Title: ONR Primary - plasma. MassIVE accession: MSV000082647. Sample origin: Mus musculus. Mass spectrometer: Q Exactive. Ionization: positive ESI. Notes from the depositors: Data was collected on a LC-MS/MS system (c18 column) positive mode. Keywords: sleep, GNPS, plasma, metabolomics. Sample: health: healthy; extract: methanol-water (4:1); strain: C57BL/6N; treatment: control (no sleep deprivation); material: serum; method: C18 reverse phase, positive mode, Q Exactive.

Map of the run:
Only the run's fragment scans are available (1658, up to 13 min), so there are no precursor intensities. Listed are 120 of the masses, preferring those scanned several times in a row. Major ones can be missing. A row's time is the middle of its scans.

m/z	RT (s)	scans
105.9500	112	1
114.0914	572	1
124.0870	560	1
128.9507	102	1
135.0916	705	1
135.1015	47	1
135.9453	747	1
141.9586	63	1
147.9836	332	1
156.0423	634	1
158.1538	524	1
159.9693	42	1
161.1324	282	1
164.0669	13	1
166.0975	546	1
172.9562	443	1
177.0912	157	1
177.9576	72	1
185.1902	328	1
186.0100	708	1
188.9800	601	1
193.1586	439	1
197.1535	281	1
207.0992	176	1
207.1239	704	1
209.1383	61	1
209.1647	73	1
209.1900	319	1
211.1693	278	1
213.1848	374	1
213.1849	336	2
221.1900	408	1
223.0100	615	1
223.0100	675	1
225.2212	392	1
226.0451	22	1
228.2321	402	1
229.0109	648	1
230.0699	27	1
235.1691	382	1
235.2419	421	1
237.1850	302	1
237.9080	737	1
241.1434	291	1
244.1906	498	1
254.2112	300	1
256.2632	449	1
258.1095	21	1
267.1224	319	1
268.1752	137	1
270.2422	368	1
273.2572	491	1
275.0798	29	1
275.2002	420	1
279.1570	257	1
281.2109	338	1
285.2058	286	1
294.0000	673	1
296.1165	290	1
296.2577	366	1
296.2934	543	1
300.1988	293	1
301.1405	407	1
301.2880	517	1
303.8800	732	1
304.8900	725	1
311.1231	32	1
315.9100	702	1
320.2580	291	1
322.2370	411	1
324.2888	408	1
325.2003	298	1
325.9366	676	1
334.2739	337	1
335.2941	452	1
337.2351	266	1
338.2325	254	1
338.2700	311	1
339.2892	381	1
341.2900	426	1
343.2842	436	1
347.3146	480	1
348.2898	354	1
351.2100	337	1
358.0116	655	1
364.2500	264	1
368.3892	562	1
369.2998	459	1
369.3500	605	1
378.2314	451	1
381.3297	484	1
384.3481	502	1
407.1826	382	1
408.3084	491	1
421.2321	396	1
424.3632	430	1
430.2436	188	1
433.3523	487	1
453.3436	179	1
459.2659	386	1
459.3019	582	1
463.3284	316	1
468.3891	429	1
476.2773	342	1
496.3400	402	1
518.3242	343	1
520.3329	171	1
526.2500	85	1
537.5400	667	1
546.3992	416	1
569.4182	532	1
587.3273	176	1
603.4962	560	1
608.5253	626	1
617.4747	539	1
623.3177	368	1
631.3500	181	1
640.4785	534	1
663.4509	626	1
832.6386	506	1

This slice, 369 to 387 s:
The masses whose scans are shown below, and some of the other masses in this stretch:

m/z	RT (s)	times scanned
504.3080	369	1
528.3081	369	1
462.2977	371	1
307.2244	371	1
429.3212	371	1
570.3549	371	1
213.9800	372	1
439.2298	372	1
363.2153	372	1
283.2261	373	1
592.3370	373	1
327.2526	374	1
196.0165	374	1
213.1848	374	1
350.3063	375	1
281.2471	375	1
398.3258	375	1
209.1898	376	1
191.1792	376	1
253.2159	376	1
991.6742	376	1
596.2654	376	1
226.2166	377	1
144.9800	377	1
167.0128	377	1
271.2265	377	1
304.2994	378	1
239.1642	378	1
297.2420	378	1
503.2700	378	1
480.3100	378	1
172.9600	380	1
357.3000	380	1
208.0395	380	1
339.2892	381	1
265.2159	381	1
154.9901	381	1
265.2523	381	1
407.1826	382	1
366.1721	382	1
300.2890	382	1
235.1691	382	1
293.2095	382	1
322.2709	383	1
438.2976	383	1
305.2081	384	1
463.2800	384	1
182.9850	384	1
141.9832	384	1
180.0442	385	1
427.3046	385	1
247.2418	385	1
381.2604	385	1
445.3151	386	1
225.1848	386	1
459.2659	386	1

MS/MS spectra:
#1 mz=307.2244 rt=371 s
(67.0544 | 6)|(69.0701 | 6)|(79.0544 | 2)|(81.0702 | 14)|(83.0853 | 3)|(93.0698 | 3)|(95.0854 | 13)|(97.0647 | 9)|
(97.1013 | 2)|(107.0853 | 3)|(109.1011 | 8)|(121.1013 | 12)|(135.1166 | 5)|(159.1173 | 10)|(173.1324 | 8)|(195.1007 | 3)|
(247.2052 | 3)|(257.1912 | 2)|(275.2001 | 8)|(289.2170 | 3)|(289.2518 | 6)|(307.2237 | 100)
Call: Low-mass fragments fit 109.1011 C8H13+, 107.0853 C8H11+, 97.1013 C7H13+, 97.0647 C6H9O+, 95.0854 C7H11+, 93.0698 C7H9+, 83.0853 C6H11+, 81.0702 C6H9+, 79.0544 C6H7+, 69.0701 C5H9+, 67.0544 C5H7+. Formula: undetermined. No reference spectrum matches.

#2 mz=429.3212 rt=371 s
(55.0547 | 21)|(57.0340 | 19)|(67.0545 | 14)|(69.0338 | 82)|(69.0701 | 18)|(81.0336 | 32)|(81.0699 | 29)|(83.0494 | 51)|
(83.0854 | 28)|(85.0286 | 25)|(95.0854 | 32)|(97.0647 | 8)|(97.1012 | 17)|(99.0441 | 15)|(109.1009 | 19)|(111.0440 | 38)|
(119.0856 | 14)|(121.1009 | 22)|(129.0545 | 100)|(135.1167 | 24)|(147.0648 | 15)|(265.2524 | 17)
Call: [M+H]+ of C24H44O6; a weak lead is Sorbitan monooleate, CCCCCCCCC=CCCCCCCCC(=O)OCC(O)C1OCC(O)C1O or something close to it. Confidence 0.52. Likely class: Fatty Acyls.
Fragment ions:
- 55.0547 = C4H7+
- 57.0340 = C3H5O+
- 67.0545 = C5H7+
- 69.0338 = C4H5O+
- 69.0701 = C5H9+
- 81.0336 = C5H5O+
- 81.0699 = C6H9+
- 83.0494 = C5H7O+
- 83.0854 = C6H11+
- 85.0286 = C4H5O2+
- 95.0854 = C7H11+
- 97.0647 = C6H9O+
- 97.1012 = C7H13+
- 99.0441 = C5H7O2+
- 109.1009 = C8H13+
- 111.0440 = C6H7O2+
- 119.0856 = C9H11+
- 121.1009 = C9H13+
- 129.0545 = C6H9O3+
- 135.1167 = C10H15+
- 147.0648 = C6H11O4+
- 265.2524 = C18H33O+
Structure candidates for C24H44O6 [M+H]+, most likely first:
- Sorbitan monooleate, CCCCCCCCC=CCCCCCCCC(=O)OCC(O)C1OCC(O)C1O 0.38
- CCCCCCCCC=CCCCCCCCC(=O)OC(CO)C1OCC(O)C1O 0.05
- other 0.57

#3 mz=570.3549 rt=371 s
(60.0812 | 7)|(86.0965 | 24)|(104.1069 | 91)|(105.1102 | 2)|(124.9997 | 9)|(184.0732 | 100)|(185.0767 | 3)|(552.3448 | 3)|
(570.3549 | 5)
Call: Lipid: LPC 22:5 (C30H52NO7P, [M+H]+).
Fragment ions:
- 60.0812 = C3H10N+
- 86.0965 = C5H12N+
- 104.1069 = C5H14NO+
- 124.9997 = C2H6O4P+
- 184.0732 = C5H15NO4P+
- 570.3549 = C30H53NO7P+ (precursor)

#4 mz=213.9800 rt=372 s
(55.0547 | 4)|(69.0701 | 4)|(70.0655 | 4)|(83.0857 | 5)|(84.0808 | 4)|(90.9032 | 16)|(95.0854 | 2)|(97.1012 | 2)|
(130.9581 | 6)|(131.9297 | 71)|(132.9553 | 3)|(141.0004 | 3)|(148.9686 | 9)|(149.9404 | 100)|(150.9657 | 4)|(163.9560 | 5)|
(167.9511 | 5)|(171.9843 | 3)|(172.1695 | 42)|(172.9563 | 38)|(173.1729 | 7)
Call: Likely inorganic or metal-containing ion. This scan alone may not settle the call. Confidence 0.78.

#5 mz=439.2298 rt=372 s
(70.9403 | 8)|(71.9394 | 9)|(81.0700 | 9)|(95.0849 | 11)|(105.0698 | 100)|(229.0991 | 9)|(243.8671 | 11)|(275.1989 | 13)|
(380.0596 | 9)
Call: Low-mass fragments fit 105.0698 C8H9+, 95.0849 C7H11+, 81.0700 C6H9+. Candidate ion formulas, none certain: C21H36NaO8+ 0.41. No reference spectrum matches.

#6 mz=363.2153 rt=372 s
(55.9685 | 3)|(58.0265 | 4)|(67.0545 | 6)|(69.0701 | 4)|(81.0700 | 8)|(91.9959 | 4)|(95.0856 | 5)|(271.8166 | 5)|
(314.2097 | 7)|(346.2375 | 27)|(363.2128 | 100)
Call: Low-mass fragments fit 95.0856 C7H11+, 81.0700 C6H9+, 69.0701 C5H9+, 67.0545 C5H7+. Formula: undetermined. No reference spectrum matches.

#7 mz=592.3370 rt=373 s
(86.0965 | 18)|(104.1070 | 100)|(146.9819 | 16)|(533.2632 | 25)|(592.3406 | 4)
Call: Appears at about the same time as scan 3, and together they fit one molecule, C30H52NO7P, as [M+H]+ there and [M+Na]+ here. Tentatively the lipid LPC 22:5 (C30H52NO7P, [M+Na]+). Confidence 0.57.
Fragment ions:
- 86.0965 = C5H12N+
- 104.1070 = C5H14NO+
- 146.9819 = C2H5NaO4P+
- 533.2632 = C27H43NaO7P+ (loss of C3H9N)
- 592.3406 = C30H52NNaO7P+ (precursor)

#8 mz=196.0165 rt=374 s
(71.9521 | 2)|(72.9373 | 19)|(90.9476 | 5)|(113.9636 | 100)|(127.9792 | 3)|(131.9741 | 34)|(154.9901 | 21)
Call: Likely inorganic or metal-containing ion. Confidence 0.80.

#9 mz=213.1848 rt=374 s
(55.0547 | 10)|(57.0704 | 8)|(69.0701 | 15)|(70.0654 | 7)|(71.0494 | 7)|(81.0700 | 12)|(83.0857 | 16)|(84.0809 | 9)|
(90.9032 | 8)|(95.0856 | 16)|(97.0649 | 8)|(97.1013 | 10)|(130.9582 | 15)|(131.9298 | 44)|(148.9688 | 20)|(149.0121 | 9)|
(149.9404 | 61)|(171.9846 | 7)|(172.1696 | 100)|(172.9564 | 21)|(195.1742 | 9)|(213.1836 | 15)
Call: C13H25O2+; most likely C13H24O2 as [M+H]+. No structure assigned. Some main peaks are unassigned, so the spectrum may be mixed.

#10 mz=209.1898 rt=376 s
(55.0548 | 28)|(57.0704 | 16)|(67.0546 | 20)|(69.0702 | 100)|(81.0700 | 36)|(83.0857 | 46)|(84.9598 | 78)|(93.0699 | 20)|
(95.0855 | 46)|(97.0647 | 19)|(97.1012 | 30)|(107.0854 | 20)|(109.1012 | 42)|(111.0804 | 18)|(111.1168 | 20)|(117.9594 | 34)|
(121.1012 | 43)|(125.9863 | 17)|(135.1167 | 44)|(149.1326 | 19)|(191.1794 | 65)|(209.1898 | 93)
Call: C14H25O+; most likely C14H26O2 as [M+H-H2O]+. No structure assigned. Confidence 0.87. Likely class: Fatty Acyls.
Fragment ions:
- 55.0548 = C4H7+
- 57.0704 = C4H9+
- 67.0546 = C5H7+
- 69.0702 = C5H9+
- 81.0700 = C6H9+
- 83.0857 = C6H11+
- 93.0699 = C7H9+
- 95.0855 = C7H11+
- 97.0647 = C6H9O+
- 97.1012 = C7H13+
- 107.0854 = C8H11+
- 109.1012 = C8H13+
- 111.0804 = C7H11O+ (loss of C7H14)
- 111.1168 = C8H15+ (loss of C6H10O)
- 121.1012 = C9H13+ (loss of C5H12O)
- 135.1167 = C10H15+ (loss of C4H10O)
- 149.1326 = C11H17+ (loss of C3H8O)
- 191.1794 = C14H23+ (loss of H2O)
- 209.1898 = C14H25O+ (precursor)

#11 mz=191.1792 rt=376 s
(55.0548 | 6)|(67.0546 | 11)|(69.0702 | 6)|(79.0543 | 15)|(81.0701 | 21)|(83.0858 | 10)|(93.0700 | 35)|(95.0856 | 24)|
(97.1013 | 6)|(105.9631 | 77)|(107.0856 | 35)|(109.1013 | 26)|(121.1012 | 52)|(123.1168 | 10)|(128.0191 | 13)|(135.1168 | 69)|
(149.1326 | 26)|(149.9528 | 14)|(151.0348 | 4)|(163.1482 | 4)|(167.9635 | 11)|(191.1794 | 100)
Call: Appears at about the same time as scan 10, and the two masses fit one molecule, C14H26O2, as [M+H-H2O]+ there and [M+H-2H2O]+ here. That would make the ion C14H23+.
Fragment ions:
- 55.0548 = C4H7+
- 67.0546 = C5H7+
- 69.0702 = C5H9+
- 79.0543 = C6H7+
- 81.0701 = C6H9+
- 83.0858 = C6H11+
- 93.0700 = C7H9+ (loss of C7H14)
- 95.0856 = C7H11+ (loss of C7H12)
- 97.1013 = C7H13+ (loss of C7H10)
- 107.0856 = C8H11+ (loss of C6H12)
- 109.1013 = C8H13+ (loss of C6H10)
- 121.1012 = C9H13+ (loss of C5H10)
- 123.1168 = C9H15+ (loss of C5H8)
- 135.1168 = C10H15+ (loss of C4H8)
- 149.1326 = C11H17+ (loss of C3H6)
- 163.1482 = C12H19+ (loss of C2H4)
- 191.1794 = C14H23+ (precursor)

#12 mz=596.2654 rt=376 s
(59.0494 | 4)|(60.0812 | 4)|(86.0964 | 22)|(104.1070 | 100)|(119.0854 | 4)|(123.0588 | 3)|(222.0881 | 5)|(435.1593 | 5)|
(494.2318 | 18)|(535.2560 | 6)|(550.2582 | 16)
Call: Candidate ion formulas, none certain: C24H42N3O14+ 0.62; C36H38NO7+ 0.37. Top candidate: [M+H]+ of C24H41N3O14. Assuming C24H42N3O14+: peaks explained: 550.2582 C23H40N3O12+, 435.1593 C17H27N2O11+, 222.0881 C10H12N3O3+, 104.1070 C5H14NO+, 86.0964 C5H12N+, 60.0812 C3H10N+. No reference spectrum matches.

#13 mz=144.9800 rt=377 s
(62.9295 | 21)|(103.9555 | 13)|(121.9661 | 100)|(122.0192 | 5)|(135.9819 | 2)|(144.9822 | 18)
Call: Likely inorganic or metal-containing ion. This scan alone may not settle the call. Confidence 0.78.

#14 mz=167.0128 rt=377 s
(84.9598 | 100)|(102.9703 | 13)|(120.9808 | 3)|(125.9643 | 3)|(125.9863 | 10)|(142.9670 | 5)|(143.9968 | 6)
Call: Likely inorganic or metal-containing ion. Confidence 0.80.

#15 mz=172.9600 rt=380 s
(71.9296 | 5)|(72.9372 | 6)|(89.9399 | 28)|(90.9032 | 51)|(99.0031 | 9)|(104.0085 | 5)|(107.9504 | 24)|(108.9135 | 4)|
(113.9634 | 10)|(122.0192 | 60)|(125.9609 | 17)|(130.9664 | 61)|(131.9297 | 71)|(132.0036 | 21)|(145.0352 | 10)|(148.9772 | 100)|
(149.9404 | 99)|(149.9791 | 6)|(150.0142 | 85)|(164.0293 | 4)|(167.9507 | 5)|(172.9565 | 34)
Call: Likely inorganic or metal-containing ion. Confidence 0.80.

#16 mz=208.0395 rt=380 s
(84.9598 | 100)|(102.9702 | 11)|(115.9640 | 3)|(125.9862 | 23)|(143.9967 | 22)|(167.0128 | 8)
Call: Likely calcium adduct ion: CaC7H10N3O2+. Confidence 0.80.

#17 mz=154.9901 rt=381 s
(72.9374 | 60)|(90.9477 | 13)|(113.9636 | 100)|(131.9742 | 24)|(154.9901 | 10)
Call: Likely inorganic or metal-containing ion. Confidence 0.80.

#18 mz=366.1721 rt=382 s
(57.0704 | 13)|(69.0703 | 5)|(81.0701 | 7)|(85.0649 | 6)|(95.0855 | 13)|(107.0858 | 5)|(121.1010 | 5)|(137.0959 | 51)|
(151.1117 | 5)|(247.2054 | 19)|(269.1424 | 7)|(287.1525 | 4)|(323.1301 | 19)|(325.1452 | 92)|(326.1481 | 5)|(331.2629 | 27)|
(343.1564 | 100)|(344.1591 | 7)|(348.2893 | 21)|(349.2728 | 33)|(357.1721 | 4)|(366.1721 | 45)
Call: Low-mass fragments fit 151.1117 C10H15O+, 107.0858 C8H11+, 95.0855 C7H11+, 85.0649 C5H9O+, 81.0701 C6H9+, 69.0703 C5H9+, 57.0704 C4H9+. Formula: undetermined. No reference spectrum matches.

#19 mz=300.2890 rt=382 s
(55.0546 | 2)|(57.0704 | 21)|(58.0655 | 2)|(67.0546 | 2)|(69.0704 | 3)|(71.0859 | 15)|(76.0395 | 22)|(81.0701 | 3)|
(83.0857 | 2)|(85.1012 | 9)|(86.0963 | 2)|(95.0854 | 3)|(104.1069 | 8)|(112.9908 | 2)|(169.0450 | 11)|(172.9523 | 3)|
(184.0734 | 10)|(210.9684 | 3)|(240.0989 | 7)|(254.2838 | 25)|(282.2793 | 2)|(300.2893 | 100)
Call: Precursor loses CH2O2 to 254.2838. Candidate ion formulas, none certain: C18H38NO2+ 0.83. Top candidate: [M+H]+ of C18H37NO2. Assuming C18H38NO2+: fragment formulas: 282.2793 C18H36NO+, 254.2838 C17H36N+, 104.1069 C5H14NO+, 95.0854 C7H11+, 86.0963 C5H12N+, 85.1012 C6H13+, 83.0857 C6H11+, 81.0701 C6H9+, 76.0395 C2H6NO2+, 71.0859 C5H11+, 69.0704 C5H9+, 67.0546 C5H7+, 58.0655 C3H8N+, 57.0704 C4H9+, 55.0546 C4H7+. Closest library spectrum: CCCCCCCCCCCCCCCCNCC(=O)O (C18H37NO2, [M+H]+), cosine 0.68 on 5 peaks; too weak to name it. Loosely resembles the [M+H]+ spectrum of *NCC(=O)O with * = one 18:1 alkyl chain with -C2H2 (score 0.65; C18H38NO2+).

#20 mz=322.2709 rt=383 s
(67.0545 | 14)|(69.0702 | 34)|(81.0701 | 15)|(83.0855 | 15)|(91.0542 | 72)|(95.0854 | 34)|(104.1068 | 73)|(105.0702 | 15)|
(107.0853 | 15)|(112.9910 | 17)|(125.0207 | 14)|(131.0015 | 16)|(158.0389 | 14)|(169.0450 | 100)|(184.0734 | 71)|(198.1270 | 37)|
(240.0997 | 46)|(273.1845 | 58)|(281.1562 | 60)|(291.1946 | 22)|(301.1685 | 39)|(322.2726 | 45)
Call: Low-mass fragments fit 107.0853 C8H11+, 105.0702 C8H9+, 104.1068 C5H14NO+, 95.0854 C7H11+, 91.0542 C7H7+, 83.0855 C6H11+, 81.0701 C6H9+, 69.0702 C5H9+, 67.0545 C5H7+. Commonly read as 104.1068 (choline), 91.0542 (benzyl or tropylium), though other structures fit. Formula: undetermined. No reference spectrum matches.

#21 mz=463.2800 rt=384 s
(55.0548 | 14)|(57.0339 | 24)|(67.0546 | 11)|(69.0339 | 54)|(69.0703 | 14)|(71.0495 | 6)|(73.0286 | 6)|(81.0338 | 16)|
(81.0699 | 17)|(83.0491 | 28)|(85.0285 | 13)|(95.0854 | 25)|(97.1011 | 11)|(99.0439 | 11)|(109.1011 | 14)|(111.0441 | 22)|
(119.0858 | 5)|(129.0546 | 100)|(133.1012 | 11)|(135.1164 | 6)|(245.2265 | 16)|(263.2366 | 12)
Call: Low-mass fragments fit 135.1164 C10H15+, 133.1012 C10H13+, 129.0546 C6H9O3+, 119.0858 C9H11+, 111.0441 C6H7O2+, 109.1011 C8H13+, 99.0439 C5H7O2+, 97.1011 C7H13+, 95.0854 C7H11+, 85.0285 C4H5O2+, 83.0491 C5H7O+, 81.0699 C6H9+, 81.0338 C5H5O+, 73.0286 C3H5O2+, 71.0495 C4H7O+, 69.0703 C5H9+, 69.0339 C4H5O+, 67.0546 C5H7+, 57.0339 C3H5O+, 55.0548 C4H7+. Candidate ion formulas, none certain: C23H44O7P+ 0.08. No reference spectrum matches.

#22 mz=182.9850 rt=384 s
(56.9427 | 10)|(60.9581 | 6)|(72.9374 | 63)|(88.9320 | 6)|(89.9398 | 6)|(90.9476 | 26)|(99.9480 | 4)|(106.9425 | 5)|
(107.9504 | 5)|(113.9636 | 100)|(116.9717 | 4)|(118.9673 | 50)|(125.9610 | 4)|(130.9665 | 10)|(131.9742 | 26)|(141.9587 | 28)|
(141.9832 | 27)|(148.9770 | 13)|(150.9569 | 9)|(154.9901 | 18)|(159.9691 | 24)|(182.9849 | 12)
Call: Likely inorganic or metal-containing ion. Confidence 0.80.

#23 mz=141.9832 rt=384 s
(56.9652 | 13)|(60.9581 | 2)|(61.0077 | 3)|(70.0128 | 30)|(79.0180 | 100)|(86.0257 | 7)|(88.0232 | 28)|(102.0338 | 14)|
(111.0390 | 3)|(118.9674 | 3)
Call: Low-mass fragments fit 79.0180 C5H3O+. Formula: undetermined. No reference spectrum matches.

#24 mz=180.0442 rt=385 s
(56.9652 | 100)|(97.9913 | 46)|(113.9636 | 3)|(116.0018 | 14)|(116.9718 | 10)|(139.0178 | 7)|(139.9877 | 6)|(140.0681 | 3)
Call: Likely calcium adduct ion: CaC6H10N3O+. Confidence 0.94.

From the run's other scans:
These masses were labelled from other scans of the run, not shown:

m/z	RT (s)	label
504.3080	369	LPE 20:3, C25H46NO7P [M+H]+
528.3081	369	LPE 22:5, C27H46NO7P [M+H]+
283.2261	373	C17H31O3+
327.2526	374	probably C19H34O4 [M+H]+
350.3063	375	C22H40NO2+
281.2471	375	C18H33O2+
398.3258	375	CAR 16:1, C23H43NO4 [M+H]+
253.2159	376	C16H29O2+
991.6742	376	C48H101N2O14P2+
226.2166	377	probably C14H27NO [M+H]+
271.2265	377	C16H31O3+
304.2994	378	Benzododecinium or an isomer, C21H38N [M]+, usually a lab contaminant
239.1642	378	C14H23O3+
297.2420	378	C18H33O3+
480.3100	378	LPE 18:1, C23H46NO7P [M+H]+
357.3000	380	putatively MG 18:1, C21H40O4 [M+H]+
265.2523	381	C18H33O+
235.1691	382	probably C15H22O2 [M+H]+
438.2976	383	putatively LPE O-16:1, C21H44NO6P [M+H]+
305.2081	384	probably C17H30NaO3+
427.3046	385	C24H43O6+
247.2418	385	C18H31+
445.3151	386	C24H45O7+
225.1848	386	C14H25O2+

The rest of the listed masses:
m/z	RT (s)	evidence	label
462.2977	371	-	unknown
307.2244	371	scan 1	unknown
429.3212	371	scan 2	tentatively Sorbitan monooleate or an isomer, C24H44O6 [M+H]+, usually a lab contaminant
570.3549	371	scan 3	LPC 22:5, C30H52NO7P [M+H]+
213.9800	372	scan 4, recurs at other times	probably an inorganic or metal-containing ion (perhaps background, or a peak's tail)
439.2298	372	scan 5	unknown
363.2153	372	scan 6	unknown
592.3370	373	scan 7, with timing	probably [M+Na]+ of the molecule that gives 570.3549 (LPC 22:5)
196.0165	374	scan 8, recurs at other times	probably an inorganic or metal-containing ion (perhaps background, or a peak's tail)
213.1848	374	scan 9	probably C13H24O2 [M+H]+ (the spectrum may be mixed)
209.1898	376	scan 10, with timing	probably [M+H-NH3]+ of the molecule that gives 226.2166 (C14H27NO)
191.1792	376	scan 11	C14H23+
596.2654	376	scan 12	unknown
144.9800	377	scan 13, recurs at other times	probably an inorganic or metal-containing ion (perhaps background, or a peak's tail)
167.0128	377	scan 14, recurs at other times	probably an inorganic or metal-containing ion (perhaps background, or a peak's tail)
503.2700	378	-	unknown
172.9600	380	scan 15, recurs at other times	probably an inorganic or metal-containing ion (perhaps background, or a peak's tail)
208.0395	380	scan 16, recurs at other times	probably a calcium adduct ion (perhaps background, or a peak's tail)
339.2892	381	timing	probably [M+H-H2O]+ of the molecule that gives 357.3000 (putatively MG 18:1)
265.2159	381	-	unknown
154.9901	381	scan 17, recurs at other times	probably an inorganic or metal-containing ion (perhaps background, or a peak's tail)
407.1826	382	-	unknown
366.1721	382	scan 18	unknown
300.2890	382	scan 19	unknown
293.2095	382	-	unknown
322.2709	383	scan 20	unknown
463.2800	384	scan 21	unknown
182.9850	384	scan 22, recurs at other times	probably an inorganic or metal-containing ion (perhaps background, or a peak's tail)
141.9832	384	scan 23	unknown
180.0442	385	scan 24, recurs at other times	probably a calcium adduct ion (perhaps background, or a peak's tail)
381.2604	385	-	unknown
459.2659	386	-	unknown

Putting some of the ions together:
- At 371 s, 2 masses probably come from one molecule, LPC 22:5 (C30H52NO7P): 570.3549 [M+H]+ and 592.3370 [M+Na]+.
- At 377 s, 2 masses probably come from one molecule, C14H27NO: 226.2166 [M+H]+ and 209.1898 [M+H-NH3]+.
- At 380 s, 2 masses probably come from one molecule, putatively MG 18:1 (C21H40O4): 357.3000 [M+H]+ and 339.2892 [M+H-H2O]+.